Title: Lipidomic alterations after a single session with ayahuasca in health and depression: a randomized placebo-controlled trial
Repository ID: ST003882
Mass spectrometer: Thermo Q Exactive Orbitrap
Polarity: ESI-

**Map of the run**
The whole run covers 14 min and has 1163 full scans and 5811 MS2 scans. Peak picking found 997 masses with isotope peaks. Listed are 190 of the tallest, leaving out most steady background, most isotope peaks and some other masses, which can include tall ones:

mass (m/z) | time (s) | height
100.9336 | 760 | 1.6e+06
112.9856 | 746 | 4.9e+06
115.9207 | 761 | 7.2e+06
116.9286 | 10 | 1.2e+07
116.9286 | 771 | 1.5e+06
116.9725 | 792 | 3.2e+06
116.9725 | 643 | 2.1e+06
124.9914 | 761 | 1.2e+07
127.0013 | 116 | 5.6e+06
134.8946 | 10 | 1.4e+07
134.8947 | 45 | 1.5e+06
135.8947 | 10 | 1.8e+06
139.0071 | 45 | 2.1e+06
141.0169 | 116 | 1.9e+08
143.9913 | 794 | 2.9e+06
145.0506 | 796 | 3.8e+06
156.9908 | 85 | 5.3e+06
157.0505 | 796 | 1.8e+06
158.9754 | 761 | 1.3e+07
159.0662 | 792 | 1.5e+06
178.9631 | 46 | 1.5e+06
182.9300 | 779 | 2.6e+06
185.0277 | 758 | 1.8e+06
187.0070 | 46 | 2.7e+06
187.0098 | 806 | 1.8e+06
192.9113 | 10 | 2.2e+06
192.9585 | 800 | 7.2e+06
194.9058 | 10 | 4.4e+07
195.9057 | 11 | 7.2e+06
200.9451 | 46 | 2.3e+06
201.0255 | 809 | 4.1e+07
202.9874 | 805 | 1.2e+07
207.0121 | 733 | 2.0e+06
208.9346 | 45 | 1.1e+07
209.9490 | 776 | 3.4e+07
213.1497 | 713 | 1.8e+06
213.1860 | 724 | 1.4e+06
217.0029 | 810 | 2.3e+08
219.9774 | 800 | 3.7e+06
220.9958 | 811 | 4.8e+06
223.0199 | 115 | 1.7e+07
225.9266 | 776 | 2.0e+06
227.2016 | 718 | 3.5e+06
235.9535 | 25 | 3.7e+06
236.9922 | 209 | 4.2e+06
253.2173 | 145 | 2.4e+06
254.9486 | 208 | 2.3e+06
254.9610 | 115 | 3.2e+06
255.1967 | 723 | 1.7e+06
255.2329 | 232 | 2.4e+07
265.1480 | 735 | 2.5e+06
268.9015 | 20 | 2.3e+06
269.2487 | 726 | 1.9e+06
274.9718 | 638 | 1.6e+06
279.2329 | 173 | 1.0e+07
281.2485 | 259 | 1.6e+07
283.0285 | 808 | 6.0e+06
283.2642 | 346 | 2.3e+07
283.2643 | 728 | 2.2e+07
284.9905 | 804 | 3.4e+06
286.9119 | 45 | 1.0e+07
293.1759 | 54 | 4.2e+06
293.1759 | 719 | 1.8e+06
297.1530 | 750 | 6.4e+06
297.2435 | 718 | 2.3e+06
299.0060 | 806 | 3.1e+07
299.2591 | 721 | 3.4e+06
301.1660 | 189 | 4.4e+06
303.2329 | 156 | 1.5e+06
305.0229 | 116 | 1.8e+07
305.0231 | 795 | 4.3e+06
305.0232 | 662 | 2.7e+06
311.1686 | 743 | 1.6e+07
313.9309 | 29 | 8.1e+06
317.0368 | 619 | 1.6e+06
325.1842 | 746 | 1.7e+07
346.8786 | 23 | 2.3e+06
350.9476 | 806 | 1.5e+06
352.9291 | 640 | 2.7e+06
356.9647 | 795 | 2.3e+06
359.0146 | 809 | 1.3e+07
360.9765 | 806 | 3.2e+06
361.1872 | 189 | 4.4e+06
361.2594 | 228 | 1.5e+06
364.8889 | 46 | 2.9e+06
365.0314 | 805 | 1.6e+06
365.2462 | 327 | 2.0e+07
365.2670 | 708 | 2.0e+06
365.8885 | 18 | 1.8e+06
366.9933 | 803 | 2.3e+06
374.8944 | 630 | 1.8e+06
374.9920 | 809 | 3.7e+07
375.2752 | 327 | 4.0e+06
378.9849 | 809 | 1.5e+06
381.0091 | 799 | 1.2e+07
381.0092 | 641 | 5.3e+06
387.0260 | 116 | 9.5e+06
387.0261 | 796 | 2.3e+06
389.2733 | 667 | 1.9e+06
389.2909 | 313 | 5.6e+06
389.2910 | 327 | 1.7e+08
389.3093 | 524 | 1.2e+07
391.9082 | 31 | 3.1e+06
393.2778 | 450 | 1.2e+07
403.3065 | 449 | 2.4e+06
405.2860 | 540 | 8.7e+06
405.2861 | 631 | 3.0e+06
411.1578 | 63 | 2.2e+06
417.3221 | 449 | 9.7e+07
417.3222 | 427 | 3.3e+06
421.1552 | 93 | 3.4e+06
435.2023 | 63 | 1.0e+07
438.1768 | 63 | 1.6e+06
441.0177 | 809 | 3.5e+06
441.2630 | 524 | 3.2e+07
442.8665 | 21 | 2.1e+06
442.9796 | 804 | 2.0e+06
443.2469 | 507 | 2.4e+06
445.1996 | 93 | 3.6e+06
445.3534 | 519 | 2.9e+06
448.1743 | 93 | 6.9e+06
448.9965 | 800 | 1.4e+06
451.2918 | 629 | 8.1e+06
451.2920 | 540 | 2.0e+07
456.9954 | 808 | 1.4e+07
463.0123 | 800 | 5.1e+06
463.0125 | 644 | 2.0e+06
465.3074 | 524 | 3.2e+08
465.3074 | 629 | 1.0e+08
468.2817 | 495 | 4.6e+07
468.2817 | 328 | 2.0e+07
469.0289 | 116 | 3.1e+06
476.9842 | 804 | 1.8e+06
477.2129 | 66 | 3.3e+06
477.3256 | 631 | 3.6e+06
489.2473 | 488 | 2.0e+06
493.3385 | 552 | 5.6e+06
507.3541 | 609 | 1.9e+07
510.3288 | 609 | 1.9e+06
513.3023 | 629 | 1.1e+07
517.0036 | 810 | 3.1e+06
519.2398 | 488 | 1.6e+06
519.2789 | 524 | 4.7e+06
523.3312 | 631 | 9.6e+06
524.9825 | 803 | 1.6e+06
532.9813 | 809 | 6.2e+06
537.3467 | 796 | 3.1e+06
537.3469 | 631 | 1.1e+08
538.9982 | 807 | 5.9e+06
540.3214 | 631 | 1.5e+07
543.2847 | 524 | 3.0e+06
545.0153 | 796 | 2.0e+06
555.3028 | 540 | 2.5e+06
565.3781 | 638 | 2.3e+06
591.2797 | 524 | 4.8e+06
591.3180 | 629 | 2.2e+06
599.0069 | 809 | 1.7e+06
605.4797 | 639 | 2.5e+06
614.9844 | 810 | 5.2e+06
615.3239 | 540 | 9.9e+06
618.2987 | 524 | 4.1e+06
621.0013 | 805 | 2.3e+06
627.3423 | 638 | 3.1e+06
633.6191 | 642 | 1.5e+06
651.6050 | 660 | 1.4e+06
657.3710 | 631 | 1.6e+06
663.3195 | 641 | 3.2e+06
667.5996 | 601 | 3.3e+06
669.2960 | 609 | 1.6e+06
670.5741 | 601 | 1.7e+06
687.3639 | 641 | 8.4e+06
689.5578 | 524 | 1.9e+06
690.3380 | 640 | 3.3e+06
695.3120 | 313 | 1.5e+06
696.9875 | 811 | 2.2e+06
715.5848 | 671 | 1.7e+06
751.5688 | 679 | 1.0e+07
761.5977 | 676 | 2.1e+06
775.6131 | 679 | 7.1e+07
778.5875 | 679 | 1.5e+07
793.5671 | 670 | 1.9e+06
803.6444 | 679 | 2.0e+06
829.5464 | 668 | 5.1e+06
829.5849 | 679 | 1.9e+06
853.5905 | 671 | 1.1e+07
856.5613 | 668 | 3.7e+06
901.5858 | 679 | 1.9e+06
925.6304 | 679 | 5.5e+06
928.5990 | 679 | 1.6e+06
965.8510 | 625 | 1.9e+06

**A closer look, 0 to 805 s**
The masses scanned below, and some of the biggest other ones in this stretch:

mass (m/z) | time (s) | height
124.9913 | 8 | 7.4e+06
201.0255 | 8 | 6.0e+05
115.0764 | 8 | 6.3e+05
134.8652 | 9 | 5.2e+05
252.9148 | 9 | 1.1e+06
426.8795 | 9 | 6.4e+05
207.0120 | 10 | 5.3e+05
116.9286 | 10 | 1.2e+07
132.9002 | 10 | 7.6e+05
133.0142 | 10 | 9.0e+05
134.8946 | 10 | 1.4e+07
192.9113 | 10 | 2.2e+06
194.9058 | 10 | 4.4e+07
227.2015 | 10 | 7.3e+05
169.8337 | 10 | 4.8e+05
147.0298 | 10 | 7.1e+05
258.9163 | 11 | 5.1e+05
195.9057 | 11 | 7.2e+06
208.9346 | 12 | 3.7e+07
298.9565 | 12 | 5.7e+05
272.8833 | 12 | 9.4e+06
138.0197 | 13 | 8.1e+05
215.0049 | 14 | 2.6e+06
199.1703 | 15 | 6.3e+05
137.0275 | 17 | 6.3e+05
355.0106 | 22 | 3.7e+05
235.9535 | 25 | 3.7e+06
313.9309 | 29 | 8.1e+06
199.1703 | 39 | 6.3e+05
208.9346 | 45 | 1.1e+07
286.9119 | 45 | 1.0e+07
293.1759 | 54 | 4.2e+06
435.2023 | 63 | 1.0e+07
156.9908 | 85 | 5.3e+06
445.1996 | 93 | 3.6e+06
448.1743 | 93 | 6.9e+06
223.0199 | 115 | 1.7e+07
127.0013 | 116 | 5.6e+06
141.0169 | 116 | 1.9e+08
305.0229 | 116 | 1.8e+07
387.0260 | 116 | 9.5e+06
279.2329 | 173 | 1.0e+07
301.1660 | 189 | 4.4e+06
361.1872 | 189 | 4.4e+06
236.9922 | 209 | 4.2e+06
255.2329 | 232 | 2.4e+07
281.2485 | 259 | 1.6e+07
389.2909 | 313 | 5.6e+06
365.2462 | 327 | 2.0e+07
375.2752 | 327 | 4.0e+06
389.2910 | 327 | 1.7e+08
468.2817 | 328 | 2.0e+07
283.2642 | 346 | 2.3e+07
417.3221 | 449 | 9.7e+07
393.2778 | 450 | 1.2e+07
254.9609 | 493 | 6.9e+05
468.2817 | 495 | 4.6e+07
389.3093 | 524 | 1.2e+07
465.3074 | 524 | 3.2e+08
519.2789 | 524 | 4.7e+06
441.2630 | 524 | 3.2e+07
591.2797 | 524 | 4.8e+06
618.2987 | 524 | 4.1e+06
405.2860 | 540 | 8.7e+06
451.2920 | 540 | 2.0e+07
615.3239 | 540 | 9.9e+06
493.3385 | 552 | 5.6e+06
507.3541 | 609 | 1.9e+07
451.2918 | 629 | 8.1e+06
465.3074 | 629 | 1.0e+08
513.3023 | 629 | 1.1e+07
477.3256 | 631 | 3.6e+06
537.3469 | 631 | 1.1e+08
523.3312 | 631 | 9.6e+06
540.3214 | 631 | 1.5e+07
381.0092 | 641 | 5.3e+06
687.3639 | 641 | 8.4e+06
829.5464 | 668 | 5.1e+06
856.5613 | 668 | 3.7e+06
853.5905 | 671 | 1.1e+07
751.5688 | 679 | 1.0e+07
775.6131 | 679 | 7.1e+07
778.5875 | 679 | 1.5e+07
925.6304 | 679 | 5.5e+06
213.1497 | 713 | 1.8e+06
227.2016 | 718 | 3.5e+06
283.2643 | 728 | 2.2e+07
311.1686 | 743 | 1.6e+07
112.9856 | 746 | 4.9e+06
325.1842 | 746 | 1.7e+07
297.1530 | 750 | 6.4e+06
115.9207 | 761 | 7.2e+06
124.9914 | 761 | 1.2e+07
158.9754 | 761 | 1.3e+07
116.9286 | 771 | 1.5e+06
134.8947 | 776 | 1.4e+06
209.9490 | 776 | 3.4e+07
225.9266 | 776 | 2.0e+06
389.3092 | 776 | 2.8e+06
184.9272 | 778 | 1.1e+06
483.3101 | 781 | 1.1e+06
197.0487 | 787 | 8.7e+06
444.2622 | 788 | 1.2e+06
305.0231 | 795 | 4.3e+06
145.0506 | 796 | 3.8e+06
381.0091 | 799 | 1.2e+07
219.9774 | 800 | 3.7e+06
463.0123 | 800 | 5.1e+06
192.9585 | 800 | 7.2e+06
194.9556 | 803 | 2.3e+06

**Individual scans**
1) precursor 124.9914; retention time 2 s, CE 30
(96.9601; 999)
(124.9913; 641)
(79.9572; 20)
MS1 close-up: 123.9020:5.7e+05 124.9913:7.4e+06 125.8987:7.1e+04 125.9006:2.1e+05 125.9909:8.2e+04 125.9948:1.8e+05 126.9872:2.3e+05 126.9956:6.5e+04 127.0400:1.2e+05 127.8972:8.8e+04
C2H6O4S, seen as [M-H]-; assigned to Ethyl sulfate, CCOS(=O)(=O)O. Likely class: Organic sulfuric acids and derivatives.
Chance of each structure for C2H6O4S [M-H]-:
  Ethyl sulfate, CCOS(=O)(=O)O (0.96)
  other (0.04)
Peak formulas, by exact mass:
  m/z 96.9601 HO4S- hydrogen sulfate
  m/z 124.9913 precursor

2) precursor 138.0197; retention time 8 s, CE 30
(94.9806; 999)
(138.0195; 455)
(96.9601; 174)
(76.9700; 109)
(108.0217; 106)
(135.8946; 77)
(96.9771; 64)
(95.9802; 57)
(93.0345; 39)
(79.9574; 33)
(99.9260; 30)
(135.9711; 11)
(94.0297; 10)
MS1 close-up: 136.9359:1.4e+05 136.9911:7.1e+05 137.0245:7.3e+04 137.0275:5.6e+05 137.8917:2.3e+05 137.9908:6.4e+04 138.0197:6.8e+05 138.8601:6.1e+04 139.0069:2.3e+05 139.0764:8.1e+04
The ion is C6H4NO3-.

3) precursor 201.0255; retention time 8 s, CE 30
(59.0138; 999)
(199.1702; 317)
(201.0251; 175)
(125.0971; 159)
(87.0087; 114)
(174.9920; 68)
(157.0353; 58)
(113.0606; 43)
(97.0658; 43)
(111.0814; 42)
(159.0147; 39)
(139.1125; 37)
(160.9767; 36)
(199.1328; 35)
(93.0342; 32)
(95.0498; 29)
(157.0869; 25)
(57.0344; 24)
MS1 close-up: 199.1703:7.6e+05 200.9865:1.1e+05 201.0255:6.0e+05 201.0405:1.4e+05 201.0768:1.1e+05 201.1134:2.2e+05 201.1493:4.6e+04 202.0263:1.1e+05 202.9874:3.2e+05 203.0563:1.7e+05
Formula: undetermined. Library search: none. The spectrum may be mixed.

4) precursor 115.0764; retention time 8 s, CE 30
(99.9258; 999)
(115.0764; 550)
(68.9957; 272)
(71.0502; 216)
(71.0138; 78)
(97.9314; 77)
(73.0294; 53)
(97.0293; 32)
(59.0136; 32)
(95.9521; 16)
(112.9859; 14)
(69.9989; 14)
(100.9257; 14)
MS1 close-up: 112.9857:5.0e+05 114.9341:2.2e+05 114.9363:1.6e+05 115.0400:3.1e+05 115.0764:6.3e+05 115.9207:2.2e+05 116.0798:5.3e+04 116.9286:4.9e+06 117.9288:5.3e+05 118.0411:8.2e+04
C6H11O2-; most likely C6H12O2 as [M-H]-. No structure assigned. The spectrum may be mixed.

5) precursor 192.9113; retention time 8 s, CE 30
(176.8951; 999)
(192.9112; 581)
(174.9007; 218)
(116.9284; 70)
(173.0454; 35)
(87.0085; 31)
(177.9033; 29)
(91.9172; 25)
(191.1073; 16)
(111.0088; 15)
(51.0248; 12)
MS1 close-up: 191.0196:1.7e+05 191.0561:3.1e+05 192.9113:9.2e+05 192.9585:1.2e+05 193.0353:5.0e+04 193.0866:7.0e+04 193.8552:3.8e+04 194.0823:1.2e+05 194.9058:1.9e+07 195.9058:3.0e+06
Likely inorganic or metal-containing ion.

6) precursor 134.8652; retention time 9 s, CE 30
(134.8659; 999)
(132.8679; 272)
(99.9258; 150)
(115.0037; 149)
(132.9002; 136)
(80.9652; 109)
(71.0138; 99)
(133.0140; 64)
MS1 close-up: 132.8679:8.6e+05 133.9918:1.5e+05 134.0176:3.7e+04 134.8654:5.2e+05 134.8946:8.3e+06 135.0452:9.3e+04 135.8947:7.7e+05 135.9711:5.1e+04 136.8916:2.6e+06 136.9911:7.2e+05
Formula: undetermined. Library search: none. The spectrum may be mixed.

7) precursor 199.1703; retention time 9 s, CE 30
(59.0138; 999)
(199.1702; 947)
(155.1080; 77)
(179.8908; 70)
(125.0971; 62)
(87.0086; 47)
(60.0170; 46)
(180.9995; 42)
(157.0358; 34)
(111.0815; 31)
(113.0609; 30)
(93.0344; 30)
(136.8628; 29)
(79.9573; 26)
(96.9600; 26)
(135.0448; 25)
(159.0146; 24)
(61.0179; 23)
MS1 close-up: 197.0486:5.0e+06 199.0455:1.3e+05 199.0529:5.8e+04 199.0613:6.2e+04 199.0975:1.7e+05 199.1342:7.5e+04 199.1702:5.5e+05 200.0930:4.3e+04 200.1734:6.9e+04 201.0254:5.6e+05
C12H23O2-; most likely C12H24O2 as [M-H]-. No structure assigned.
Chance of each structure for C12H24O2 [M-H]-:
  Decyl acetate, CCCCCCCCCCOC(C)=O (0.28)
  Methyl undecanoate, CCCCCCCCCCC(=O)OC (0.05)
  Ethyl decanoate, CCCCCCCCCC(=O)OCC (0.04)
  Octyl isobutyrate, CCCCCCCCOC(=O)C(C)C (0.03)
  other (0.60)
Peak formulas, by exact mass:
  m/z 59.0138 C2H3O2- (C10H20 lost)
  m/z 125.0971 C8H13O- (C4H10O lost)
  m/z 155.1080 C9H15O2- (C3H8 lost)
  m/z 199.1702 precursor

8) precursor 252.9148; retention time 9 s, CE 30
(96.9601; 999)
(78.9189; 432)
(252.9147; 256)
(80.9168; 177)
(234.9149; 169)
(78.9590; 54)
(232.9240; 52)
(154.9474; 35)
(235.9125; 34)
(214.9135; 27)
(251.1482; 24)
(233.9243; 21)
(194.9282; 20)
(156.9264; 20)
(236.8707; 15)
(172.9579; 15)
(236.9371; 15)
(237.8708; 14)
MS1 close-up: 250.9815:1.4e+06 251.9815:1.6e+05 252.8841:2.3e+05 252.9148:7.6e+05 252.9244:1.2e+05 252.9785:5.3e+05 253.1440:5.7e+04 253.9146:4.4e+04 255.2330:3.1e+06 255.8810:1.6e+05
Likely inorganic or metal-containing ion. The spectrum may be mixed.

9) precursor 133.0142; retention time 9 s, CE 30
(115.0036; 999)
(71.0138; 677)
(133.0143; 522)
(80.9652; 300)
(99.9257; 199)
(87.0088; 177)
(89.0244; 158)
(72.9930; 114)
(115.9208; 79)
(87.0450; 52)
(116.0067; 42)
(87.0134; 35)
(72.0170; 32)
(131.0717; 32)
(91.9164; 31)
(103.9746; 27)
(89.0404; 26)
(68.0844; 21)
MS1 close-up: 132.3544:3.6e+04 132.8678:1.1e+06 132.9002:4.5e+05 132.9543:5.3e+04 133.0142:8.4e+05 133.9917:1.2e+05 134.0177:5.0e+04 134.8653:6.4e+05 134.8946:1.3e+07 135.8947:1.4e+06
The ion is C4H5O5-. A better scan would help confirm this. The spectrum may be mixed.
Peak formulas, by exact mass:
  m/z 71.0138 C3H3O2- (CH2O3 lost)
  m/z 72.9930 C2HO3- (C2H4O2 lost)
  m/z 87.0088 C3H3O3- (CH2O2 lost)
  m/z 89.0244 C3H5O3- (CO2 lost)
  m/z 115.0036 C4H3O4- (H2O lost)
  m/z 133.0143 precursor

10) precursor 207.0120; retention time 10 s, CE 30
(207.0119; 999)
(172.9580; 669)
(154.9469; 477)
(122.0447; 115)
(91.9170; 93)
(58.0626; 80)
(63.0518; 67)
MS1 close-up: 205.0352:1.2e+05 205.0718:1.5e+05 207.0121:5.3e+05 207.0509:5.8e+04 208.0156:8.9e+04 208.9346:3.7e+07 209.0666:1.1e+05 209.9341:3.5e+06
Tentative composition C10H7O3S-. A better scan would help confirm this. Some main peaks are unassigned, so the spectrum may be mixed.

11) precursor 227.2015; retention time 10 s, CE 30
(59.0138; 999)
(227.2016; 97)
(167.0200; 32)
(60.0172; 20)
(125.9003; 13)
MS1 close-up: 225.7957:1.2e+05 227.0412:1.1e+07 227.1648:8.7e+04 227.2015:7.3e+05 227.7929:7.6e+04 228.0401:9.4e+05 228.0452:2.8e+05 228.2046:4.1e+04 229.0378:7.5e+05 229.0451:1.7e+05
C14H27O2-; most likely C14H28O2 as [M-H]-. No structure assigned. Likely class: Fatty Acyls.
Chance of each structure for C14H28O2 [M-H]-:
  Dodecyl acetate, CCCCCCCCCCCCOC(C)=O (0.45)
  other (0.55)
Peak formulas, by exact mass:
  m/z 59.0138 C2H3O2- (C12H24 lost)
  m/z 227.2016 precursor

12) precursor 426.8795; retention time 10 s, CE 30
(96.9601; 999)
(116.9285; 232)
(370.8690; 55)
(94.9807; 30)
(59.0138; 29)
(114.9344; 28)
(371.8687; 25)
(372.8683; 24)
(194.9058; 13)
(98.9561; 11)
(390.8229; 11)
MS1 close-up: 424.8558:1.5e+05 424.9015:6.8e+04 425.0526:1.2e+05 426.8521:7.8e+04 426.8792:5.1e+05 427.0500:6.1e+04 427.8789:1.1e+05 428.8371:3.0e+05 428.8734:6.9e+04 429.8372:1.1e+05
Likely inorganic or metal-containing ion.

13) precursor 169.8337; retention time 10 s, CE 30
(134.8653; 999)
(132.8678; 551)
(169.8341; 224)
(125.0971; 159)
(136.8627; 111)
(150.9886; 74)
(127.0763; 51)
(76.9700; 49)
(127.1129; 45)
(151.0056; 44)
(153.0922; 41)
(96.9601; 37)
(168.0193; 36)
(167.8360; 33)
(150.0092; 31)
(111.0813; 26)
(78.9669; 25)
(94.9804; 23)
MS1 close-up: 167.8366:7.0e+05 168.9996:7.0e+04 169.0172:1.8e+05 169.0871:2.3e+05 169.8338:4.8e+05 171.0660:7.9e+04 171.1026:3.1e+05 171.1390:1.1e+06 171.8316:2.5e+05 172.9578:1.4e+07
Formula: undetermined. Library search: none.

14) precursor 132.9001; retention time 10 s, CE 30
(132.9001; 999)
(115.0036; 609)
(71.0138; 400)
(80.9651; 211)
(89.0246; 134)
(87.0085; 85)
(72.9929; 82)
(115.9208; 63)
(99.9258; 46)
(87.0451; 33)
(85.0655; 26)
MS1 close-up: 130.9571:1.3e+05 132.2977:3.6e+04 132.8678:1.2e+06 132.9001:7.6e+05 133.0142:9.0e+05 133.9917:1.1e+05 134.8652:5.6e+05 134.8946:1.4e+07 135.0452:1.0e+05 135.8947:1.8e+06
Formula: undetermined. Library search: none. The spectrum may be mixed.

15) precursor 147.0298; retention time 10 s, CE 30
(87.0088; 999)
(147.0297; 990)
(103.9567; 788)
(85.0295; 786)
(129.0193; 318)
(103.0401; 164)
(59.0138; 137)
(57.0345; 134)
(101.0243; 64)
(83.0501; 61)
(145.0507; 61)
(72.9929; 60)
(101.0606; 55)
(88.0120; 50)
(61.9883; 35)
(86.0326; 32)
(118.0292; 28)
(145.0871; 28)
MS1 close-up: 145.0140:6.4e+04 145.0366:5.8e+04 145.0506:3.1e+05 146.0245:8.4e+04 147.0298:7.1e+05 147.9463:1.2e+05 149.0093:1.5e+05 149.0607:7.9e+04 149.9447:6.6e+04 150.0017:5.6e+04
The ion is C5H7O5-. Likely class: Fatty Acyls.
Peak formulas, by exact mass:
  m/z 57.0345 C3H5O- (C2H2O4 lost)
  m/z 59.0138 C2H3O2- (C3H4O3 lost)
  m/z 72.9929 C2HO3- (C3H6O2 lost)
  m/z 85.0295 C4H5O2- (CH2O3 lost)
  m/z 87.0088 C3H3O3- (C2H4O2 lost)
  m/z 101.0243 C4H5O3- (CH2O2 lost)
  m/z 103.0401 C4H7O3- (CO2 lost)
  m/z 129.0193 C5H5O4- (H2O lost)
  m/z 147.0297 precursor

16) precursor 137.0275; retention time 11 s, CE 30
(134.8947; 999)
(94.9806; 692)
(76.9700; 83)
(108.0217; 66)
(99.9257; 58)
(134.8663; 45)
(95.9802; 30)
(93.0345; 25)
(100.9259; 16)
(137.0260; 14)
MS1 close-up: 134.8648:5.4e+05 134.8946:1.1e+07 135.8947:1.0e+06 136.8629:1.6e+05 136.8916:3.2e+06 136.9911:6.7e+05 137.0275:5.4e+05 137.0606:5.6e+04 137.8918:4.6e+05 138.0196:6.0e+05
Likely inorganic or metal-containing ion. The spectrum may be mixed.

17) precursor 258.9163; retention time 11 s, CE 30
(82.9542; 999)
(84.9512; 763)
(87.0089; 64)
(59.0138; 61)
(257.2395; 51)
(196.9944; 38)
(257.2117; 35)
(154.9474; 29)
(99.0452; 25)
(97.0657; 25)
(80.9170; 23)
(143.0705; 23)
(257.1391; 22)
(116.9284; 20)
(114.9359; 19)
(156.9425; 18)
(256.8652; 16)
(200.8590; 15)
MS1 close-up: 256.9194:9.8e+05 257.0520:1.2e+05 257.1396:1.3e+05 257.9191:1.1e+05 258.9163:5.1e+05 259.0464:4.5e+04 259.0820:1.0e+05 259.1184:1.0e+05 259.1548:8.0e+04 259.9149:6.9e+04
Formula: undetermined. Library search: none.

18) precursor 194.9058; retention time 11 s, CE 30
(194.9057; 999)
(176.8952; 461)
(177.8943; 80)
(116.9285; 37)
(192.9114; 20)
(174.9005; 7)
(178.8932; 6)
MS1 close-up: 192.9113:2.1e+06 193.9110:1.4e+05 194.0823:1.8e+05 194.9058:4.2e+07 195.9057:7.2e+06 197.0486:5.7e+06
Likely inorganic or metal-containing ion.

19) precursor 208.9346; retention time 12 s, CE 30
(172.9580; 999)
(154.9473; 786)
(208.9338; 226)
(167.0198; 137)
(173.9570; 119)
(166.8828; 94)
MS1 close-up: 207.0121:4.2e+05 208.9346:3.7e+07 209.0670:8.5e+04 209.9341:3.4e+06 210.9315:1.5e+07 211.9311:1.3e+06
Likely inorganic or metal-containing ion.

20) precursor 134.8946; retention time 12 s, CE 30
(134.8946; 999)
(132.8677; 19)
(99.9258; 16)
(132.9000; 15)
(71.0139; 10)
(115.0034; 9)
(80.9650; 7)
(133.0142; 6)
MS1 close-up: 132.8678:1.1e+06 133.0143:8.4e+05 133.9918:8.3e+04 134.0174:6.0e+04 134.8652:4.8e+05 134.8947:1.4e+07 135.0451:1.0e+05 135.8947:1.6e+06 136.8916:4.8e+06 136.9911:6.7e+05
Likely inorganic or metal-containing ion.

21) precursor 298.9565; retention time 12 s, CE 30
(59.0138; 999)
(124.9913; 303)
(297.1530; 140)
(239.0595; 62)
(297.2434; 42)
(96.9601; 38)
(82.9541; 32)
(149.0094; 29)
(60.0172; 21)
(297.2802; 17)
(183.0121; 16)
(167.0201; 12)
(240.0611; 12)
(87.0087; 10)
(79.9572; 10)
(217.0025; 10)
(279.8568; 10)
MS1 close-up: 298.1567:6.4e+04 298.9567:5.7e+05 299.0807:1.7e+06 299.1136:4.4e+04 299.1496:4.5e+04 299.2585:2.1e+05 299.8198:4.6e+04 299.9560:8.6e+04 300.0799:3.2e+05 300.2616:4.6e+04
Small ions: 59.0138 C2H3O2-. Candidate ion formulas, none certain: C9H9Cl2O5S-, score 0.08. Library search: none. The spectrum may be mixed.

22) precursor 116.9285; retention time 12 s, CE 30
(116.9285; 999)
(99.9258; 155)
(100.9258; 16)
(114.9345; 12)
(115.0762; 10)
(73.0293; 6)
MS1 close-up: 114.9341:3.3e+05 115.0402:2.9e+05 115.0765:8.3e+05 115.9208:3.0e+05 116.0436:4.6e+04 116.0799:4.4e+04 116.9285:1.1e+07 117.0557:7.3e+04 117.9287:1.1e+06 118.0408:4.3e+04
Likely inorganic or metal-containing ion. A better scan would help confirm this.

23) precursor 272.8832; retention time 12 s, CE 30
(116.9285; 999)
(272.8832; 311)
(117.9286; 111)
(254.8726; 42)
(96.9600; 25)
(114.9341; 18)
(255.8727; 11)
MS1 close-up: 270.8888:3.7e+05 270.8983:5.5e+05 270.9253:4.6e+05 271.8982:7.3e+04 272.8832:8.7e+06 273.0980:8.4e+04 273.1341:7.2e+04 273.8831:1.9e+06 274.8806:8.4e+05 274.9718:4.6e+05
Likely inorganic or metal-containing ion.

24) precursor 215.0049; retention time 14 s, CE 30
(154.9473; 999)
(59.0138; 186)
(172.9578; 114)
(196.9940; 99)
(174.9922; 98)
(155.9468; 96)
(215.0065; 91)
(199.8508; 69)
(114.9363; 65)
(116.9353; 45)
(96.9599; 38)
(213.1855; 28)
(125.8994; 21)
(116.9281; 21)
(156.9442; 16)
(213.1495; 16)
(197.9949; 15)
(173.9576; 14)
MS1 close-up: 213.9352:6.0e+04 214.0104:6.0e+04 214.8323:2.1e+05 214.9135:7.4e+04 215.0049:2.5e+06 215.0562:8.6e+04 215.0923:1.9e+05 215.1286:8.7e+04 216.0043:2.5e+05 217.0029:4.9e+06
Neutral losses: C3H6 to 172.9578. Candidate ion formulas, none certain: C5H11O5S2-, score 0.55. Top candidate: [M-H]- of C5H12O5S2. Assuming C5H11O5S2-: assigned ions: 196.9940 C5H9O4S2-, 172.9578 C2H5O5S2-, 154.9473 C2H3O4S2-, 59.0138 C2H3O2-. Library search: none.

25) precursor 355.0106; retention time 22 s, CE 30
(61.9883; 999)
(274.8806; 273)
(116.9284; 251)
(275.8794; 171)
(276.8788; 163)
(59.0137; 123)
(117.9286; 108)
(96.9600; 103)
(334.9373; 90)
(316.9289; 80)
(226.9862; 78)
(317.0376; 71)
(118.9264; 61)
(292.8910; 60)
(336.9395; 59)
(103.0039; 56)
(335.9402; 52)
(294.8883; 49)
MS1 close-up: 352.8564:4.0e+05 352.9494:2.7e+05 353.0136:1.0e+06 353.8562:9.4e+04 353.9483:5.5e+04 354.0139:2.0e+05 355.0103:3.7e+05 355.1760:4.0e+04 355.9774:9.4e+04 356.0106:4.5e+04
Likely inorganic or metal-containing ion.

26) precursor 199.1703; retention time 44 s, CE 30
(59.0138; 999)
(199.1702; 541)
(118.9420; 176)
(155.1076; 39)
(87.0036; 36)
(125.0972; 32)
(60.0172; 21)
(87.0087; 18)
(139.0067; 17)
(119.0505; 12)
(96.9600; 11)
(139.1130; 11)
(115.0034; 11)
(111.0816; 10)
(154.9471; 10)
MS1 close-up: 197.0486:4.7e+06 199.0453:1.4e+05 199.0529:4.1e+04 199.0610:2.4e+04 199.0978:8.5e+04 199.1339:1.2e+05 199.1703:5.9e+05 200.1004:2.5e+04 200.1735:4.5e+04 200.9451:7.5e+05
C12H23O2-; most likely C12H24O2 as [M-H]-. No structure assigned.
Chance of each structure for C12H24O2 [M-H]-:
  Methyl undecanoate, CCCCCCCCCCC(=O)OC (0.10)
  Decyl acetate, CCCCCCCCCCOC(C)=O (0.05)
  Ethyl decanoate, CCCCCCCCCC(=O)OCC (0.04)
  Octyl isobutyrate, CCCCCCCCOC(=O)C(C)C (0.03)
  other (0.78)
Peak formulas, by exact mass:
  m/z 59.0138 C2H3O2- (C10H20 lost)
  m/z 199.1702 precursor

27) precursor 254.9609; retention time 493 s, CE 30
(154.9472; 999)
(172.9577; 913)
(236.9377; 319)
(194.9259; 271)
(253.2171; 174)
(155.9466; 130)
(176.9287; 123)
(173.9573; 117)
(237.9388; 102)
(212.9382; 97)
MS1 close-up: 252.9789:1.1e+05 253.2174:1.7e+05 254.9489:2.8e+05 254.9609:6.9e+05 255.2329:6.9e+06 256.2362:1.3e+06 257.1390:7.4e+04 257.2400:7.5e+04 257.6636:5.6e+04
Likely inorganic or metal-containing ion. The spectrum may be mixed.

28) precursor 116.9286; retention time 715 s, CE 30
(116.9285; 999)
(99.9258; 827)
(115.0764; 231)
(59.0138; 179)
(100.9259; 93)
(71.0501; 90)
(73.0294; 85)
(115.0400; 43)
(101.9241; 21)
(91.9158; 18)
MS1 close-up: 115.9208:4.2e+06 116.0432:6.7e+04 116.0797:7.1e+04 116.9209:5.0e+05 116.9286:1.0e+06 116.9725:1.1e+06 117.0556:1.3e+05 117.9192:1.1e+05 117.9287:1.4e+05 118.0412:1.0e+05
Formula: undetermined. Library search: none. The spectrum may be mixed.

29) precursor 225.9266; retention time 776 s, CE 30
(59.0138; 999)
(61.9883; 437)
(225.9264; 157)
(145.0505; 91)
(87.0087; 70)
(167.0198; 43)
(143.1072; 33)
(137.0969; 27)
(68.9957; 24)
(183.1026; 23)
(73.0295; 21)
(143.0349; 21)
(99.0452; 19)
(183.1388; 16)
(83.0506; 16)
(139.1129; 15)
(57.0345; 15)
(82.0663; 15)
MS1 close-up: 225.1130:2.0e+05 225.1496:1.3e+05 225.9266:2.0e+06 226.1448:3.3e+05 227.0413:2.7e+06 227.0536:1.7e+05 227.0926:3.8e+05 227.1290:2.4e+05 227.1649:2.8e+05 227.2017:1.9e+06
Formula: undetermined. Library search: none.

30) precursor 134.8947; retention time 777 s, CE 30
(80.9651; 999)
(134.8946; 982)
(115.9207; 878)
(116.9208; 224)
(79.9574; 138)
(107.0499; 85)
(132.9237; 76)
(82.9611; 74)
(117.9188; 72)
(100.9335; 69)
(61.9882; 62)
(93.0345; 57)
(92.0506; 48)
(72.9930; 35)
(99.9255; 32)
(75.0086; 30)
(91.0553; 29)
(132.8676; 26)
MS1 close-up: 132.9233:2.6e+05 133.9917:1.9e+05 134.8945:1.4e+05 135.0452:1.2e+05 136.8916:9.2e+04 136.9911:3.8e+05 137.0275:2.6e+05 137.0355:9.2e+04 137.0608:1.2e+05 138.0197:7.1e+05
Likely inorganic or metal-containing ion.

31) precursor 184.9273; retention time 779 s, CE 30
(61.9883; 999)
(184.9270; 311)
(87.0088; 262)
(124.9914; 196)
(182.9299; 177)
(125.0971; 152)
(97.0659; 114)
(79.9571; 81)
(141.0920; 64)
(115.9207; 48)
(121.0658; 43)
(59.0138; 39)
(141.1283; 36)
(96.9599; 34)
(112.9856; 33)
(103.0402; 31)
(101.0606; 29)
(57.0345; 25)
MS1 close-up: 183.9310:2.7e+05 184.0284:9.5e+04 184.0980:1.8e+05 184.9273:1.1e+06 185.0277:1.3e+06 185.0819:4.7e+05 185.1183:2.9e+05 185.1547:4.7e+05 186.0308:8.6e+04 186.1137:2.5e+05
Formula: undetermined. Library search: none. The spectrum may be mixed.

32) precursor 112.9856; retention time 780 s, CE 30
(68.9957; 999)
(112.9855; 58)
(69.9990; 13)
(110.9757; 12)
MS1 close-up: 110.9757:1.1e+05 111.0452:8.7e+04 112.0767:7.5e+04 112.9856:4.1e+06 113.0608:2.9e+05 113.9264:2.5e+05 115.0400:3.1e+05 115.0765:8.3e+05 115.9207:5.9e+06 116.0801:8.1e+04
Tentatively Trifluoroacetic acid, O=C(O)C(F)(F)F (C2HF3O2, [M-H]-). Likely class: Carboxylic acids and derivatives.
Chance of each structure for C2HF3O2 [M-H]-:
  Trifluoroacetic acid, O=C(O)C(F)(F)F (0.54)
  2,2-difluoro-2-hydroxyacetyl fluoride, O=C(F)C(O)(F)F (0.10)
  difluoromethyl carbonofluoridate, O=C(F)OC(F)F (0.05)
  other (0.31)
Peak formulas, by exact mass:
  m/z 68.9957 CF3- (CO2 lost)
  m/z 112.9855 precursor

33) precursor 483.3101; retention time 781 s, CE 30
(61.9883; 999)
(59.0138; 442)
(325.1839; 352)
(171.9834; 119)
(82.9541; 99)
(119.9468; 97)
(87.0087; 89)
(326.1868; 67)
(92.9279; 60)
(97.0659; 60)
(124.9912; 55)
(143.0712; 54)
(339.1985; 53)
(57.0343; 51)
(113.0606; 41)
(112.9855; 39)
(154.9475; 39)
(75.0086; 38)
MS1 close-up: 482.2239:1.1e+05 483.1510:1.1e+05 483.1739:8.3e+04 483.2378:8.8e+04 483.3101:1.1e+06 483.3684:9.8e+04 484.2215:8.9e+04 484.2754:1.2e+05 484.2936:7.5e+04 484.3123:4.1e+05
Small ions: 143.0712 C7H11O3-, 97.0659 C6H9O-, 87.0087 C3H3O3-, 59.0138 C2H3O2-, 57.0343 C3H5O-. Formula: undetermined. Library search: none.

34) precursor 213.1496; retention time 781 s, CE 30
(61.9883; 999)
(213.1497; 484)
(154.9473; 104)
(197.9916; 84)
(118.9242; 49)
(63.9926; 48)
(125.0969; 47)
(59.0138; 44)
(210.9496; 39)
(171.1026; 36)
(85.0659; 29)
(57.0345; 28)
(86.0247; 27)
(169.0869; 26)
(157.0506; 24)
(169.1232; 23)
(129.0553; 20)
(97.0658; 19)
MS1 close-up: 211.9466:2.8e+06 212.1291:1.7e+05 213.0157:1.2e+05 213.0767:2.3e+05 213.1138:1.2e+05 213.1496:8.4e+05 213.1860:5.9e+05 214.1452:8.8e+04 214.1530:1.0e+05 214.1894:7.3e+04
Tentative composition C12H21O3-. The spectrum may be mixed.

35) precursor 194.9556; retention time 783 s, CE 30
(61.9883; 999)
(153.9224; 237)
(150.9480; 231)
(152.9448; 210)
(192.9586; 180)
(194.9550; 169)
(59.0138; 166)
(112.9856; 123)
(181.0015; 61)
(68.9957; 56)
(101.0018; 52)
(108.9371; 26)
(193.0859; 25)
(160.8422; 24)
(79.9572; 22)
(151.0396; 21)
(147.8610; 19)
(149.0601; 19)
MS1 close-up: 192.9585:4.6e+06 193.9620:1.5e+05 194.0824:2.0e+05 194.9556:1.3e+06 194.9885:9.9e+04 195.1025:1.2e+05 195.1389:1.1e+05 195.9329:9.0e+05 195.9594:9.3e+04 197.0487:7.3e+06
Neutral losses: C2H2O to 152.9448. Formula: undetermined. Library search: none.

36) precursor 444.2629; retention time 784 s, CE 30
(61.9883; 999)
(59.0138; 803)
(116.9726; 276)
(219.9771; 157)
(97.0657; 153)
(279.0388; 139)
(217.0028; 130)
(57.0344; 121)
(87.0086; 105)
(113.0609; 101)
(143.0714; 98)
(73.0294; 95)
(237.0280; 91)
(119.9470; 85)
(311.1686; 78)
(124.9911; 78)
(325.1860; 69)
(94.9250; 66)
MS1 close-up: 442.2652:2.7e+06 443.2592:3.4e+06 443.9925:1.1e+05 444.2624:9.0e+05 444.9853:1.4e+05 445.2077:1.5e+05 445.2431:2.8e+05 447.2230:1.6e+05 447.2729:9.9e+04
Small ions: 143.0714 C7H11O3-, 113.0609 C6H9O2-, 97.0657 C6H9O-, 87.0086 C3H3O3-, 73.0294 C3H5O2-, 59.0138 C2H3O2-, 57.0344 C3H5O-. Formula: undetermined. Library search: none.

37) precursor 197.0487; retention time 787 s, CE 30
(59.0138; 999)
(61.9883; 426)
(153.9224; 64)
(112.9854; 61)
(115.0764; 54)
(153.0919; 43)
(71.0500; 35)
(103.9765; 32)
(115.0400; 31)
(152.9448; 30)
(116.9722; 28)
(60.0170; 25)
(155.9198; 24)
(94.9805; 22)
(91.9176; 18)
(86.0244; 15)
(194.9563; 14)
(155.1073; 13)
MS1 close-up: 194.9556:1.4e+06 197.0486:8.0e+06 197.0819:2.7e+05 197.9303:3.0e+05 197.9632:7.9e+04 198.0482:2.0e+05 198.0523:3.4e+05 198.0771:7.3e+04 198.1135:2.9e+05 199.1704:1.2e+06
Small ions: 115.0764 C6H11O2-, 59.0138 C2H3O2-. Formula: undetermined. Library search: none.

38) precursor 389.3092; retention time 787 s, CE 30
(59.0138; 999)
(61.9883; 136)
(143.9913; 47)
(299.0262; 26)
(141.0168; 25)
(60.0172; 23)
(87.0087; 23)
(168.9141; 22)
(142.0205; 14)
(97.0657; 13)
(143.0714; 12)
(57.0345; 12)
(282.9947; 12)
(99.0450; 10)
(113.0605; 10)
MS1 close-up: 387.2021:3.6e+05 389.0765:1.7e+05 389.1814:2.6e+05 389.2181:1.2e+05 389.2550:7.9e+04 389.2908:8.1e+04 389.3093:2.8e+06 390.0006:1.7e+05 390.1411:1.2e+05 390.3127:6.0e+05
Small ions: 59.0138 C2H3O2-. Candidate ion formulas, none certain: C22H45O3S-, score 0.20. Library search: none.

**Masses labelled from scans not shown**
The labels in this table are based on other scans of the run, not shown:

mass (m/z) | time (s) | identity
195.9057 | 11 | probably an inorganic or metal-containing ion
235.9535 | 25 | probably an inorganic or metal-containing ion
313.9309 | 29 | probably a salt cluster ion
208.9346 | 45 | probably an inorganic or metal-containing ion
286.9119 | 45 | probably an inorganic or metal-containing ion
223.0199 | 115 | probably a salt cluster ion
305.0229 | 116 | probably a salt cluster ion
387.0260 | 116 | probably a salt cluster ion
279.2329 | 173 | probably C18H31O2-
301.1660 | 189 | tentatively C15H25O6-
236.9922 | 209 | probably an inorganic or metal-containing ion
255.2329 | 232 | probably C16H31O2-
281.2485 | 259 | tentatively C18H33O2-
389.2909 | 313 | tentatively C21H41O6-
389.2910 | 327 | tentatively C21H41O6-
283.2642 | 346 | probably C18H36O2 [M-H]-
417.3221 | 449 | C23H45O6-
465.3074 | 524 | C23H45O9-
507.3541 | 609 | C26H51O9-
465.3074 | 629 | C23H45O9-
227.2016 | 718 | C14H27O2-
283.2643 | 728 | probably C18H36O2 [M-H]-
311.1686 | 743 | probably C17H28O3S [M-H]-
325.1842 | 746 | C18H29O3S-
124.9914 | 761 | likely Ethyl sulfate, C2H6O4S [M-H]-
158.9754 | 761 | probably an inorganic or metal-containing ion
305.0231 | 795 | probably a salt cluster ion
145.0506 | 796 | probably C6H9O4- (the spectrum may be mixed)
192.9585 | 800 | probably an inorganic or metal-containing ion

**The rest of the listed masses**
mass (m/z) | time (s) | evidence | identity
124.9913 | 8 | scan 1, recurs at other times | Ethyl sulfate, C2H6O4S [M-H]- (perhaps background, or a peak's tail)
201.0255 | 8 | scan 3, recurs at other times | unassigned (perhaps background, or a peak's tail)
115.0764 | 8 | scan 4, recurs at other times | probably C6H12O2 [M-H]- (the spectrum may be mixed) (perhaps background, or a peak's tail)
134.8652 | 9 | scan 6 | unassigned
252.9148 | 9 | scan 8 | probably an inorganic or metal-containing ion
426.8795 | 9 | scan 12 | probably an inorganic or metal-containing ion
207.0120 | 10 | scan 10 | tentatively C10H7O3S- (the spectrum may be mixed)
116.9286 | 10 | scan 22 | probably an inorganic or metal-containing ion
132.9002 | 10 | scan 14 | unassigned
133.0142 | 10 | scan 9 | probably C4H5O5- (the spectrum may be mixed)
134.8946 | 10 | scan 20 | probably an inorganic or metal-containing ion
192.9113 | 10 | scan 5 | probably an inorganic or metal-containing ion
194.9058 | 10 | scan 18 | probably an inorganic or metal-containing ion
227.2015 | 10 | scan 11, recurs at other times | probably C14H28O2 [M-H]- (perhaps background, or a peak's tail)
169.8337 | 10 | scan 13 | unassigned
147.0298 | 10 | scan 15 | C5H7O5-
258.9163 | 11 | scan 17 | unassigned
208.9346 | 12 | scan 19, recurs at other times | probably an inorganic or metal-containing ion (perhaps background, or a peak's tail)
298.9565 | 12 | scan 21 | unassigned
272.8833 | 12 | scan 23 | probably an inorganic or metal-containing ion
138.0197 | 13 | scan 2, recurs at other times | probably C6H4NO3- (perhaps background, or a peak's tail)
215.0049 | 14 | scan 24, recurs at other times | unassigned (perhaps background, or a peak's tail)
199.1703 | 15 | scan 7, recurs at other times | probably C12H24O2 [M-H]- (perhaps background, or a peak's tail)
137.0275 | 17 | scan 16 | probably an inorganic or metal-containing ion
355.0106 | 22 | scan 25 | probably an inorganic or metal-containing ion
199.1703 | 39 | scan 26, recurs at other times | probably C12H24O2 [M-H]- (perhaps background, or a peak's tail)
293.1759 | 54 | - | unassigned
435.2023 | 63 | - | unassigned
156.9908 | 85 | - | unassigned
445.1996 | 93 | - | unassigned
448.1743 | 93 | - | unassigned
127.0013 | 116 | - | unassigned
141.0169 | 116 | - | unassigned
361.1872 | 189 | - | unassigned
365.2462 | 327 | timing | probably [M+Cl]- of the molecule that gives 389.2910 (tentatively C19H38O4)
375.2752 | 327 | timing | probably [M+HCOO]- of the molecule that gives 389.2910 (tentatively C19H38O4)
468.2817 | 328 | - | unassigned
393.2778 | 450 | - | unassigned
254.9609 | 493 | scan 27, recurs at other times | probably an inorganic or metal-containing ion (perhaps background, or a peak's tail)
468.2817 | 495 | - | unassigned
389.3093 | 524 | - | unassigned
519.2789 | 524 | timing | probably [M+CF3COO]- of the molecule that gives 465.3074 (C21H42O7)
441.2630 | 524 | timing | probably [M+Cl]- of the molecule that gives 465.3074 (C21H42O7)
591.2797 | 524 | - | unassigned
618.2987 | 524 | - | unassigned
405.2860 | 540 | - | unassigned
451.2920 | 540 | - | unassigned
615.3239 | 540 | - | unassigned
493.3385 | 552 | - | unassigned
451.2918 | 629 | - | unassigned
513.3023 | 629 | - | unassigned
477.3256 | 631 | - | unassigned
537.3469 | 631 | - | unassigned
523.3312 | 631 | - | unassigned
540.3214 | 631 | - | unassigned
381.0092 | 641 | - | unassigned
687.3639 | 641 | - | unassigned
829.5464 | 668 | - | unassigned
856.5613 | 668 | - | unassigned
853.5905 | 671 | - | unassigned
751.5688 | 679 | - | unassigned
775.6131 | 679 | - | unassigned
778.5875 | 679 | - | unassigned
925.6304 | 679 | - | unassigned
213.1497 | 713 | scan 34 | tentatively C12H21O3- (the spectrum may be mixed)
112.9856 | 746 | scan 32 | tentatively Trifluoroacetic acid, C2HF3O2 [M-H]-, usually a lab contaminant
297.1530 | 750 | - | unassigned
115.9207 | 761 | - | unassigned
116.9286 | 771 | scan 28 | unassigned
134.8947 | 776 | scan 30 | probably an inorganic or metal-containing ion
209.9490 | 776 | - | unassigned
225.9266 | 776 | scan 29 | unassigned
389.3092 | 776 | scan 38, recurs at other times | unassigned (perhaps background, or a peak's tail)
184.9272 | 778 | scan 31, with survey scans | probably an isotope peak of 182.9300
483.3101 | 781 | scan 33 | unassigned
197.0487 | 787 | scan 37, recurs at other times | unassigned (perhaps background, or a peak's tail)
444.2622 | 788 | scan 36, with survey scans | probably an isotope peak of 441.2629
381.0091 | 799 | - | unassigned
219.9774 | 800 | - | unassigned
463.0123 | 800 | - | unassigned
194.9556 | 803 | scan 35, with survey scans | probably an isotope peak of 192.9585

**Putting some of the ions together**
- At 327 s, 3 masses probably come from one molecule, C19H38O4: 389.2910 [M+CH3COO]-, 375.2752 [M+HCOO]- and 365.2462 [M+Cl]-.
- At 524 s, 3 masses probably come from one molecule, C21H42O7: 465.3074 [M+CH3COO]-, 441.2630 [M+Cl]- and 519.2789 [M+CF3COO]-.